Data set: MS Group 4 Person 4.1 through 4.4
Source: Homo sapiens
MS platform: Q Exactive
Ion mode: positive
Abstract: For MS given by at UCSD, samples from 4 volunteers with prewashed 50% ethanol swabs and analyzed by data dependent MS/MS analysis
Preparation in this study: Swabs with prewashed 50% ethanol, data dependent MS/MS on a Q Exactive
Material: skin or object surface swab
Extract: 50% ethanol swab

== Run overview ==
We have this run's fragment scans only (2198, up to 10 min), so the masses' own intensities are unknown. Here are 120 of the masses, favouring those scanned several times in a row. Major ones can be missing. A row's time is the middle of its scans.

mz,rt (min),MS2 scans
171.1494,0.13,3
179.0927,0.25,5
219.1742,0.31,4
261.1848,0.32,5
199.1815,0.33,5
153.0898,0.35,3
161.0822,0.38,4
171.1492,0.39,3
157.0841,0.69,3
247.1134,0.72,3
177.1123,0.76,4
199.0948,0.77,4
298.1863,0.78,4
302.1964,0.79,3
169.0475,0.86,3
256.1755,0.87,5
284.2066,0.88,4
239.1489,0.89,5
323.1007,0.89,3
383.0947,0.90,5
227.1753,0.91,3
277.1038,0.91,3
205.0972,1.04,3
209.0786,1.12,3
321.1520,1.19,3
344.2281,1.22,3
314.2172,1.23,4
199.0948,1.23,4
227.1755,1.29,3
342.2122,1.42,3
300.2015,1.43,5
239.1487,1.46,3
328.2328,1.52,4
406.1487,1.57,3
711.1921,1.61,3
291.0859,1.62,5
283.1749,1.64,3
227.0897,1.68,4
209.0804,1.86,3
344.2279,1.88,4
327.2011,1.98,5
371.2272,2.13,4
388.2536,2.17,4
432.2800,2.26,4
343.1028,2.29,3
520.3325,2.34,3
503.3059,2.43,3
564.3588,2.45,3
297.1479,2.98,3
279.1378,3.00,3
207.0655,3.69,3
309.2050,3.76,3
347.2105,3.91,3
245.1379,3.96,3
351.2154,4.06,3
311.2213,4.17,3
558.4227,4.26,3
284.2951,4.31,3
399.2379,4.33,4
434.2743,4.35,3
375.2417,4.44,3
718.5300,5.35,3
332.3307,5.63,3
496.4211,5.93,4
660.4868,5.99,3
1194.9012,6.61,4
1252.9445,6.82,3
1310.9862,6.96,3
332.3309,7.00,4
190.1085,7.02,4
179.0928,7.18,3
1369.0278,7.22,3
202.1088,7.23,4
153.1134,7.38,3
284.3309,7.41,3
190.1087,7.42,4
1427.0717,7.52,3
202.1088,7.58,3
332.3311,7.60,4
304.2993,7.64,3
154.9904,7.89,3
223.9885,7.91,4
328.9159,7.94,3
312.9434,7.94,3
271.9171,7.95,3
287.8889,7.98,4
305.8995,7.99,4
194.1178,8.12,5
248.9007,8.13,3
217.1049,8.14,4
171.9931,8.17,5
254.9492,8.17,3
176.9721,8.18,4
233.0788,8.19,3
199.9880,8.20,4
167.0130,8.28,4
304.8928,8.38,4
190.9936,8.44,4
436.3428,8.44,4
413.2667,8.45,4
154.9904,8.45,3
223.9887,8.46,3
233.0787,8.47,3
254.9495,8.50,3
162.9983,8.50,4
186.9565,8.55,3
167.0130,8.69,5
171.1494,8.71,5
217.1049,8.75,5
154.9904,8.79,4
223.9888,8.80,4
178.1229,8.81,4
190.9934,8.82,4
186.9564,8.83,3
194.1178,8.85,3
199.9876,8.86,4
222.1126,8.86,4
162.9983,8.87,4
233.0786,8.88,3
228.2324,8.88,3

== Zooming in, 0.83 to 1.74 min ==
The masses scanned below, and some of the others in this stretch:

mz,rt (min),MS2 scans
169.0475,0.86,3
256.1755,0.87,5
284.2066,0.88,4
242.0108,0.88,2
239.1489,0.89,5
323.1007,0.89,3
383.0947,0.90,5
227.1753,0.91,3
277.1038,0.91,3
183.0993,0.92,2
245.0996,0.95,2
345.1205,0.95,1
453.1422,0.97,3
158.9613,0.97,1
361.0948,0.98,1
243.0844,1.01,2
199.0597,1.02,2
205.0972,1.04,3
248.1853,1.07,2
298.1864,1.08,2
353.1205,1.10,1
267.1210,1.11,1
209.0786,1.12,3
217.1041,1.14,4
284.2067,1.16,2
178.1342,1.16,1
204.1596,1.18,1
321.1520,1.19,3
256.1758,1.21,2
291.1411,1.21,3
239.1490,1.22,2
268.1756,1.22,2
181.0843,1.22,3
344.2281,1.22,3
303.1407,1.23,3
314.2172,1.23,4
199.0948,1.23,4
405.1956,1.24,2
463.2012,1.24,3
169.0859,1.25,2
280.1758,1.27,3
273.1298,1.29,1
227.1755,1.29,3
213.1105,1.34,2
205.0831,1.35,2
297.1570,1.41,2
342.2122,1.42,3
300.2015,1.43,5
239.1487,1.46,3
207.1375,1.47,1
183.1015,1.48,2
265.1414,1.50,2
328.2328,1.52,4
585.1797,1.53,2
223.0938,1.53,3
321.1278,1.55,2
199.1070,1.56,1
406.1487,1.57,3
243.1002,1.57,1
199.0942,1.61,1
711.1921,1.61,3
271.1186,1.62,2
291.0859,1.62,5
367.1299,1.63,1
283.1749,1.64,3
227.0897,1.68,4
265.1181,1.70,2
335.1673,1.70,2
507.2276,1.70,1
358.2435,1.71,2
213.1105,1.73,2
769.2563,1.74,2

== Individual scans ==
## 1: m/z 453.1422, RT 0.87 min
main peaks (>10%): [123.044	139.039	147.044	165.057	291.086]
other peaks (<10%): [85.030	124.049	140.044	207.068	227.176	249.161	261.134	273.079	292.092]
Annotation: Ion C21H25O11+, likely [M+H]+ of C21H24O11; structure open. (p = 0.99). Likely class: Flavonoids.
Peaks: 291.086 C15H15O6+; 147.044 C9H7O2+; 139.039 C7H7O3+; 123.044 C7H7O2+
Possible structures for C21H24O11 [M+H]+ (probability): Catechin 7-O-glucopyranoside, OCC1OC(Oc2cc(O)c3c(c2)OC(c2ccc(O)c(O)c2)C(O)C3)C(O)C(O)C1O, p=50%; Catechin-5-O-glucoside, OCC1OC(Oc2cc(O)cc3c2CC(O)C(c2ccc(O)c(O)c2)O3)C(O)C(O)C1O, p=17%; Catechin 4'-O-glucopyranoside, OCC1OC(Oc2ccc(C3Oc4cc(O)cc(O)c4CC3O)cc2O)C(O)C(O)C1O, p=7%; Catechin 3'-glucoside, OCC1OC(Oc2cc(C3Oc4cc(O)cc(O)c4CC3O)ccc2O)C(O)C(O)C1O, p=5%; not listed, p=21%

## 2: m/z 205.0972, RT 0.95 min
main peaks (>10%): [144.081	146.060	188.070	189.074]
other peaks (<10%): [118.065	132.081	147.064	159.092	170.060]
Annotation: [M+H]+, C11H12N2O2, NC(Cc1c[nH]c2ccccc12)C(=O)O, Tryptophan [level 2] Alternative with the same formula: O=C(O)CNCc1c[nH]c2ccccc12. (Organoheterocyclic compounds > Indoles and derivatives).
Peaks: 188.070 C11H10NO2+; 170.060 C11H8NO+; 159.092 C10H11N2+; 146.060 C9H8NO+; 144.081 C10H10N+; 132.081 C9H10N+; 118.065 C8H8N+

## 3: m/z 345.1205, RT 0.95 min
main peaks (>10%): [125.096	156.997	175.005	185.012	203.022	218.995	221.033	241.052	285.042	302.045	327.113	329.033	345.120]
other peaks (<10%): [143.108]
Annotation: Ranked ion formulas (unconfirmed): C14H22N2O6P+, score 0.61. Top candidate: [M+H]+ of C14H21N2O6P. If C14H22N2O6P+: fragment formulas: 327.113 C14H20N2O5P+, 221.033 C6H10N2O5P+, 203.022 C6H8N2O4P+, 185.012 C6H6N2O3P+, 125.096 C8H13O+. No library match.

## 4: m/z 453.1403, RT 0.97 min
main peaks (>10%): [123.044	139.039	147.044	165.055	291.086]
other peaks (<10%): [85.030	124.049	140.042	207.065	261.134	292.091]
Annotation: Tentatively Catechin 7-O-glucopyranoside, OCC1OC(Oc2cc(O)c3c(c2)OC(c2ccc(O)c(O)c2)C(O)C3)C(O)C(O)C1O or a related isomer (C21H24O11, [M+H]+). (p = 0.50). Likely class: Flavonoids.
Peaks: 291.086 C15H15O6+; 207.065 C11H11O4+; 165.055 C9H9O3+; 147.044 C9H7O2+; 139.039 C7H7O3+; 123.044 C7H7O2+

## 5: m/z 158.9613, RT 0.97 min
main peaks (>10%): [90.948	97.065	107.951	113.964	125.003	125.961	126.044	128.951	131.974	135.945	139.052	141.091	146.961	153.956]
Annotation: Likely salt cluster ion. (p = 0.80)

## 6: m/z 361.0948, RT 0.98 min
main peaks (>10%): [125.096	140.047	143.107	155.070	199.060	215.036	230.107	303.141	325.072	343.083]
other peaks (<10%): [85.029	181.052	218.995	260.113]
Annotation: Mass differences fit C6H10O4 to 215.036. Low-mass fragments fit 85.029 C4H5O2+. No formula scored well. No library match.

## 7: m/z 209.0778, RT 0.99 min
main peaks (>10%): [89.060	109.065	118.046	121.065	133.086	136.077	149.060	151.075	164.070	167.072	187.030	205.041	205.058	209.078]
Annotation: Ion C9H14NaO4+, likely [M+Na]+ of C9H14O4; structure open.

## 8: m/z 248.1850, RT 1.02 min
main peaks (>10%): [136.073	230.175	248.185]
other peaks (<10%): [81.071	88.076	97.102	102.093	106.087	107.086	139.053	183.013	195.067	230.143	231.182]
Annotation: Tentative composition C12H26NO4+. (p = 0.58).
Peaks: 248.185 precursor; 230.175 C12H24NO3+; 107.086 C8H11+; 106.087 C4H12NO2+; 97.102 C7H13+; 88.076 C4H10NO+; 81.071 C6H9+

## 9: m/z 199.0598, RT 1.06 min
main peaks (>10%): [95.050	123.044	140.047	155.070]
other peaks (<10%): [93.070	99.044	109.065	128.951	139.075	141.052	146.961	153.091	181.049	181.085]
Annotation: [M+H]+ of C9H10O5. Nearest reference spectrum Syringic acid, COc1cc(C(=O)O)cc(OC)c1O; the fit is partial, so an isomer is as likely. (Benzene and substituted derivatives).
Peaks: 181.049 C9H9O4+; 155.070 C8H11O3+; 140.047 C7H8O3+•; 123.044 C7H7O2+; 95.050 C6H7O+

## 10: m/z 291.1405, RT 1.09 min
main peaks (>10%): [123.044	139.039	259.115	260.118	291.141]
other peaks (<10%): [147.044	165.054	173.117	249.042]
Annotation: Mass differences fit CH4O to 259.115. No formula scored well. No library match.

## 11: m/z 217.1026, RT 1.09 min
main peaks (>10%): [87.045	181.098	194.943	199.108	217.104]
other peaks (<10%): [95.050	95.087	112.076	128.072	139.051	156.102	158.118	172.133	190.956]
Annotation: Low-mass fragments fit 112.076 C6H10NO+, 95.050 C6H7O+, 87.045 C4H7O2+. No formula scored well. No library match.

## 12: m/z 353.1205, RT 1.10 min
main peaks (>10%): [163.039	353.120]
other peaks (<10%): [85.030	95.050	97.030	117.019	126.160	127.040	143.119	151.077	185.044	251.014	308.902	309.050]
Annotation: Low-mass fragments fit 143.119 C7H15N2O+, 127.040 C6H7O3+, 95.050 C6H7O+. No formula scored well. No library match.

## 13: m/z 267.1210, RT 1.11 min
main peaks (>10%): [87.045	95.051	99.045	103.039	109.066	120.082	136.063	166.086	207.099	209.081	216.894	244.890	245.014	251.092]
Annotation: Mass differences fit C2H4O2 to 207.099. Low-mass fragments fit 103.039 C4H7O3+. No formula scored well. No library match.

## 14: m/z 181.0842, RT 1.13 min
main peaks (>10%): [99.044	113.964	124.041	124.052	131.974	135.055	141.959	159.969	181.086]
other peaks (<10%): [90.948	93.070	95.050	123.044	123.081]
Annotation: No formula scored well. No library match.

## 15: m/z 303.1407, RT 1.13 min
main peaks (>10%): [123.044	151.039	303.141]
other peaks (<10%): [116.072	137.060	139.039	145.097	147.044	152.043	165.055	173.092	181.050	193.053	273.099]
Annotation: Ion C12H24NaO7+, likely [M+Na]+ of C12H24O7; structure open. Another ion of the same compound would help confirm this. (p = 0.91).
Peaks: 303.141 precursor; 165.055 C9H9O3+; 151.039 C8H7O3+; 147.044 C9H7O2+; 139.039 C7H7O3+; 137.060 C8H9O2+; 123.044 C7H7O2+

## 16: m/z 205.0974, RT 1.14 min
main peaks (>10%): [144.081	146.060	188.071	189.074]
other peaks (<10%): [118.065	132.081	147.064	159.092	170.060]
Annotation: [M+H]+ of Tryptophan (C11H12N2O2); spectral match. O=C(O)C(N)Cc1c[nH]c2ccccc12 Ambiguous: O=C(O)CNCc1c[nH]c2ccccc12 fits too. (Indoles and derivatives).
Peaks: 188.071 C11H10NO2+; 170.060 C11H8NO+; 159.092 C10H11N2+; 146.060 C9H8NO+; 144.081 C10H10N+; 132.081 C9H10N+; 118.065 C8H8N+

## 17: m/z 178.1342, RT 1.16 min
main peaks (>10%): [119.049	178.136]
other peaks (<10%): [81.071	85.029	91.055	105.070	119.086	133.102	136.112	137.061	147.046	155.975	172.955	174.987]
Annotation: Low-mass fragments fit 136.112 C9H14N+, 119.086 C9H11+, 105.070 C8H9+, 91.055 C7H7+, 81.071 C6H9+. Commonly read as 91.055 (benzyl or tropylium), though other structures fit. No formula scored well. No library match.

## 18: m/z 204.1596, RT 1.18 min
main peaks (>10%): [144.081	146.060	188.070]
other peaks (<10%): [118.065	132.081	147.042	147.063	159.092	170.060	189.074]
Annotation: No formula scored well. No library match.

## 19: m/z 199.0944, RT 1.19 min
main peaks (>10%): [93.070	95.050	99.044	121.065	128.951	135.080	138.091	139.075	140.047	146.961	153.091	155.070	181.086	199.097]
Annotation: No formula scored well. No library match.

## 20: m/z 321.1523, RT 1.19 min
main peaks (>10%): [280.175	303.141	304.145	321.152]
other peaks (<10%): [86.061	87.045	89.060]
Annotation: Mass differences fit H2O to 303.141. Low-mass fragments fit 87.045 C4H7O2+, 86.061 C4H8NO+. No formula scored well. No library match.

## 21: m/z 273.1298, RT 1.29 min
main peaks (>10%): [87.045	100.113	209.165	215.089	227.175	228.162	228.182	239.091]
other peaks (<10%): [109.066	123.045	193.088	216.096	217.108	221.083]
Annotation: Low-mass fragments fit 123.045 C7H7O2+, 109.066 C7H9O+, 87.045 C4H7O2+. No formula scored well. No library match.

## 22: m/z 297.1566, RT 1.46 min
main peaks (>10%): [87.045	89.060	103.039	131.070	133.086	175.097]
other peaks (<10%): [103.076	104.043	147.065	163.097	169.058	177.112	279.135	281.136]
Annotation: Reads as magnesium adduct ion (MgC17H23NO2+). (p = 0.78)

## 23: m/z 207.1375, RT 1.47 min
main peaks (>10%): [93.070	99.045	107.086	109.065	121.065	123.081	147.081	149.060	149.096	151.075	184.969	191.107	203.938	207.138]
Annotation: Ion C13H19O2+, likely [M+H]+ of C13H18O2; structure open.

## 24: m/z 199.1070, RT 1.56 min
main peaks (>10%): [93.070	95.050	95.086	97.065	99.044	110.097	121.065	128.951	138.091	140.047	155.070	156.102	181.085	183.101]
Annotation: Ion C9H15N2O3+, likely [M+H]+ of C9H14N2O3; structure open. (p = 0.83).
Peaks: 156.102 C8H14NO2+; 155.070 C8H11O3+; 140.047 C7H8O3+•; 138.091 C8H12NO+; 121.065 C8H9O+; 110.097 C7H12N+; 99.044 C5H7O2+; 97.065 C6H9O+; 95.086 C7H11+; 95.050 C6H7O+; 93.070 C7H9+

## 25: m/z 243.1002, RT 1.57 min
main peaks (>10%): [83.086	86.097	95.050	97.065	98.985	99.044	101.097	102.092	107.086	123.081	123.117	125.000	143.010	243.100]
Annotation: Low-mass fragments fit 123.117 C9H15+, 107.086 C8H11+, 102.092 C5H12NO+, 101.097 C6H13O+, 99.044 C5H7O2+, 95.050 C6H7O+, 86.097 C5H12N+, 83.086 C6H11+. Commonly read as 86.097 (leucine or isoleucine immonium), though other structures fit. No formula scored well. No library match.

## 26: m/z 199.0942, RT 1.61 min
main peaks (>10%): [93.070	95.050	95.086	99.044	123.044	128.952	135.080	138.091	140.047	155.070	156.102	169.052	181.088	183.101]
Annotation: Tentative composition C8H16NaO4+. Another ion of the same compound would help confirm this. Much of the strong signal is not assigned to this ion.

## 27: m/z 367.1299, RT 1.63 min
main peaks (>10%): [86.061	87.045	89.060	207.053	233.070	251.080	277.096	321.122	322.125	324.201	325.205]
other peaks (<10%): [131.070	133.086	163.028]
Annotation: Low-mass fragments fit 89.060 C4H9O2+, 87.045 C4H7O2+, 86.061 C4H8NO+. No formula scored well. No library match.

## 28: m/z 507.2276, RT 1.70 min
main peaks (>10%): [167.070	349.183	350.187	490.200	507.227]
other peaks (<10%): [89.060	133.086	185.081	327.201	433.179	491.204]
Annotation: Mass differences fit NH3 to 490.200. Low-mass fragments fit 89.060 C4H9O2+. Ranked ion formulas (unconfirmed): C24H35N4O6S+, score 0.41. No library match.

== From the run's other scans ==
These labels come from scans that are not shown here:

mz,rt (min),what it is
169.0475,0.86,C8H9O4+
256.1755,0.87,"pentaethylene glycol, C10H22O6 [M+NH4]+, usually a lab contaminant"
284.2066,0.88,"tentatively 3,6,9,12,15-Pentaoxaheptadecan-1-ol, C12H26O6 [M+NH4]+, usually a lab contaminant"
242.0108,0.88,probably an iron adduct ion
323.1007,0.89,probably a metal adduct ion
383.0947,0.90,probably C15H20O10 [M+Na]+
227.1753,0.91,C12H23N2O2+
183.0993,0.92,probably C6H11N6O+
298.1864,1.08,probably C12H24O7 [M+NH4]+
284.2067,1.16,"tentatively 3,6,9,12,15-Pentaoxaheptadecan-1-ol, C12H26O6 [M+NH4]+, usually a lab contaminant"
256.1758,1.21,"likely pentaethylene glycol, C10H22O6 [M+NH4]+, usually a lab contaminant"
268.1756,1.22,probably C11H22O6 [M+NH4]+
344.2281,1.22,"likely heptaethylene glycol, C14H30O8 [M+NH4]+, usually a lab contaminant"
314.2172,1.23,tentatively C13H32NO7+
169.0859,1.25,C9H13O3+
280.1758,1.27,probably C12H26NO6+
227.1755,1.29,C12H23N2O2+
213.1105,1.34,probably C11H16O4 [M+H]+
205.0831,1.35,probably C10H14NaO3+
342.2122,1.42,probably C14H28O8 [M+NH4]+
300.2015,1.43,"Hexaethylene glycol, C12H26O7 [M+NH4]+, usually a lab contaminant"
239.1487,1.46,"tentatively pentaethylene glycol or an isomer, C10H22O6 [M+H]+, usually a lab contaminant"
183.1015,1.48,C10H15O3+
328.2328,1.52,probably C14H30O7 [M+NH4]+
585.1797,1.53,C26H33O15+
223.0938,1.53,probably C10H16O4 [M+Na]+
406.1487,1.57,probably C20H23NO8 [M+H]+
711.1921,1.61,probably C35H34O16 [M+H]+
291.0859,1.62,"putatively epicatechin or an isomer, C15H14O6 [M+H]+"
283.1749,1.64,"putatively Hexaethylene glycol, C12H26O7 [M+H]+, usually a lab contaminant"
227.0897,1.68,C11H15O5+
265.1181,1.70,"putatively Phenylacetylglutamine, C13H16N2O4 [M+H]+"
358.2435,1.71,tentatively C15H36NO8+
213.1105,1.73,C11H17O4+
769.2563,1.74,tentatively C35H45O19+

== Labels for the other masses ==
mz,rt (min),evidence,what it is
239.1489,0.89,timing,"probably [M+H]+ of the molecule that gives 256.1755 (pentaethylene glycol), usually a lab contaminant"
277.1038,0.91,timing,"probably [M+K]+ of the molecule that gives 256.1755 (pentaethylene glycol), usually a lab contaminant"
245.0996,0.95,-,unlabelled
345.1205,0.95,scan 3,unlabelled
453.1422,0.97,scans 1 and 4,"tentatively Catechin 7-O-glucopyranoside or an isomer, C21H24O11 [M+H]+"
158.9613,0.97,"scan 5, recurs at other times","probably a salt cluster ion (perhaps background, or a peak's tail)"
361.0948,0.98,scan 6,unlabelled
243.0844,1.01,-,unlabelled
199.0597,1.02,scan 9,"tentatively Syringic acid or an isomer, C9H10O5 [M+H]+"
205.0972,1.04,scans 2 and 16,"putatively Tryptophan or an isomer, C11H12N2O2 [M+H]+"
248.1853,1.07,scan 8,tentatively C12H26NO4+
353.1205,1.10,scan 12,unlabelled
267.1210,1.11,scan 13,unlabelled
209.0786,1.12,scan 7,probably C9H14O4 [M+Na]+
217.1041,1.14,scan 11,unlabelled
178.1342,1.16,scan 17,unlabelled
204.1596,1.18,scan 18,unlabelled
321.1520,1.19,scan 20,unlabelled
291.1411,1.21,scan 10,unlabelled
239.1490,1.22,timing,"probably [M+H]+ of the molecule that gives 256.1758 (likely pentaethylene glycol), usually a lab contaminant"
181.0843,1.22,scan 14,unlabelled
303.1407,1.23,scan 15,probably C12H24O7 [M+Na]+
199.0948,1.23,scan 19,unlabelled
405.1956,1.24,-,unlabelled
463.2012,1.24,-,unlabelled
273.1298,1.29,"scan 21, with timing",probably [M+Na]+ of the molecule that gives 268.1756 (C11H22O6)
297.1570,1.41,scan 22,probably a magnesium adduct ion
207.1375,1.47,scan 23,probably C13H18O2 [M+H]+
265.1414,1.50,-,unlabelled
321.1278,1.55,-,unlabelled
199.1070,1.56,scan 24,probably C9H14N2O3 [M+H]+
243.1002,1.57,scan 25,unlabelled
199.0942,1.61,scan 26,tentatively C8H16NaO4+ (the spectrum may be mixed)
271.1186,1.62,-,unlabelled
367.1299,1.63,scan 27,unlabelled
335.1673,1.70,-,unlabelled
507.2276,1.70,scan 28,unlabelled

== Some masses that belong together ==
- At 0.87 min, 3 masses probably come from one molecule, pentaethylene glycol (C10H22O6), usually a lab contaminant: 256.1755 [M+NH4]+, 239.1489 [M+H]+ and 277.1038 [M+K]+.
- At 1.21 min, 2 masses probably come from one molecule, likely pentaethylene glycol (C10H22O6), usually a lab contaminant: 256.1758 [M+NH4]+ and 239.1490 [M+H]+.
- At 1.22 min, 2 masses probably come from one molecule, C11H22O6: 268.1756 [M+NH4]+ and 273.1298 [M+Na]+.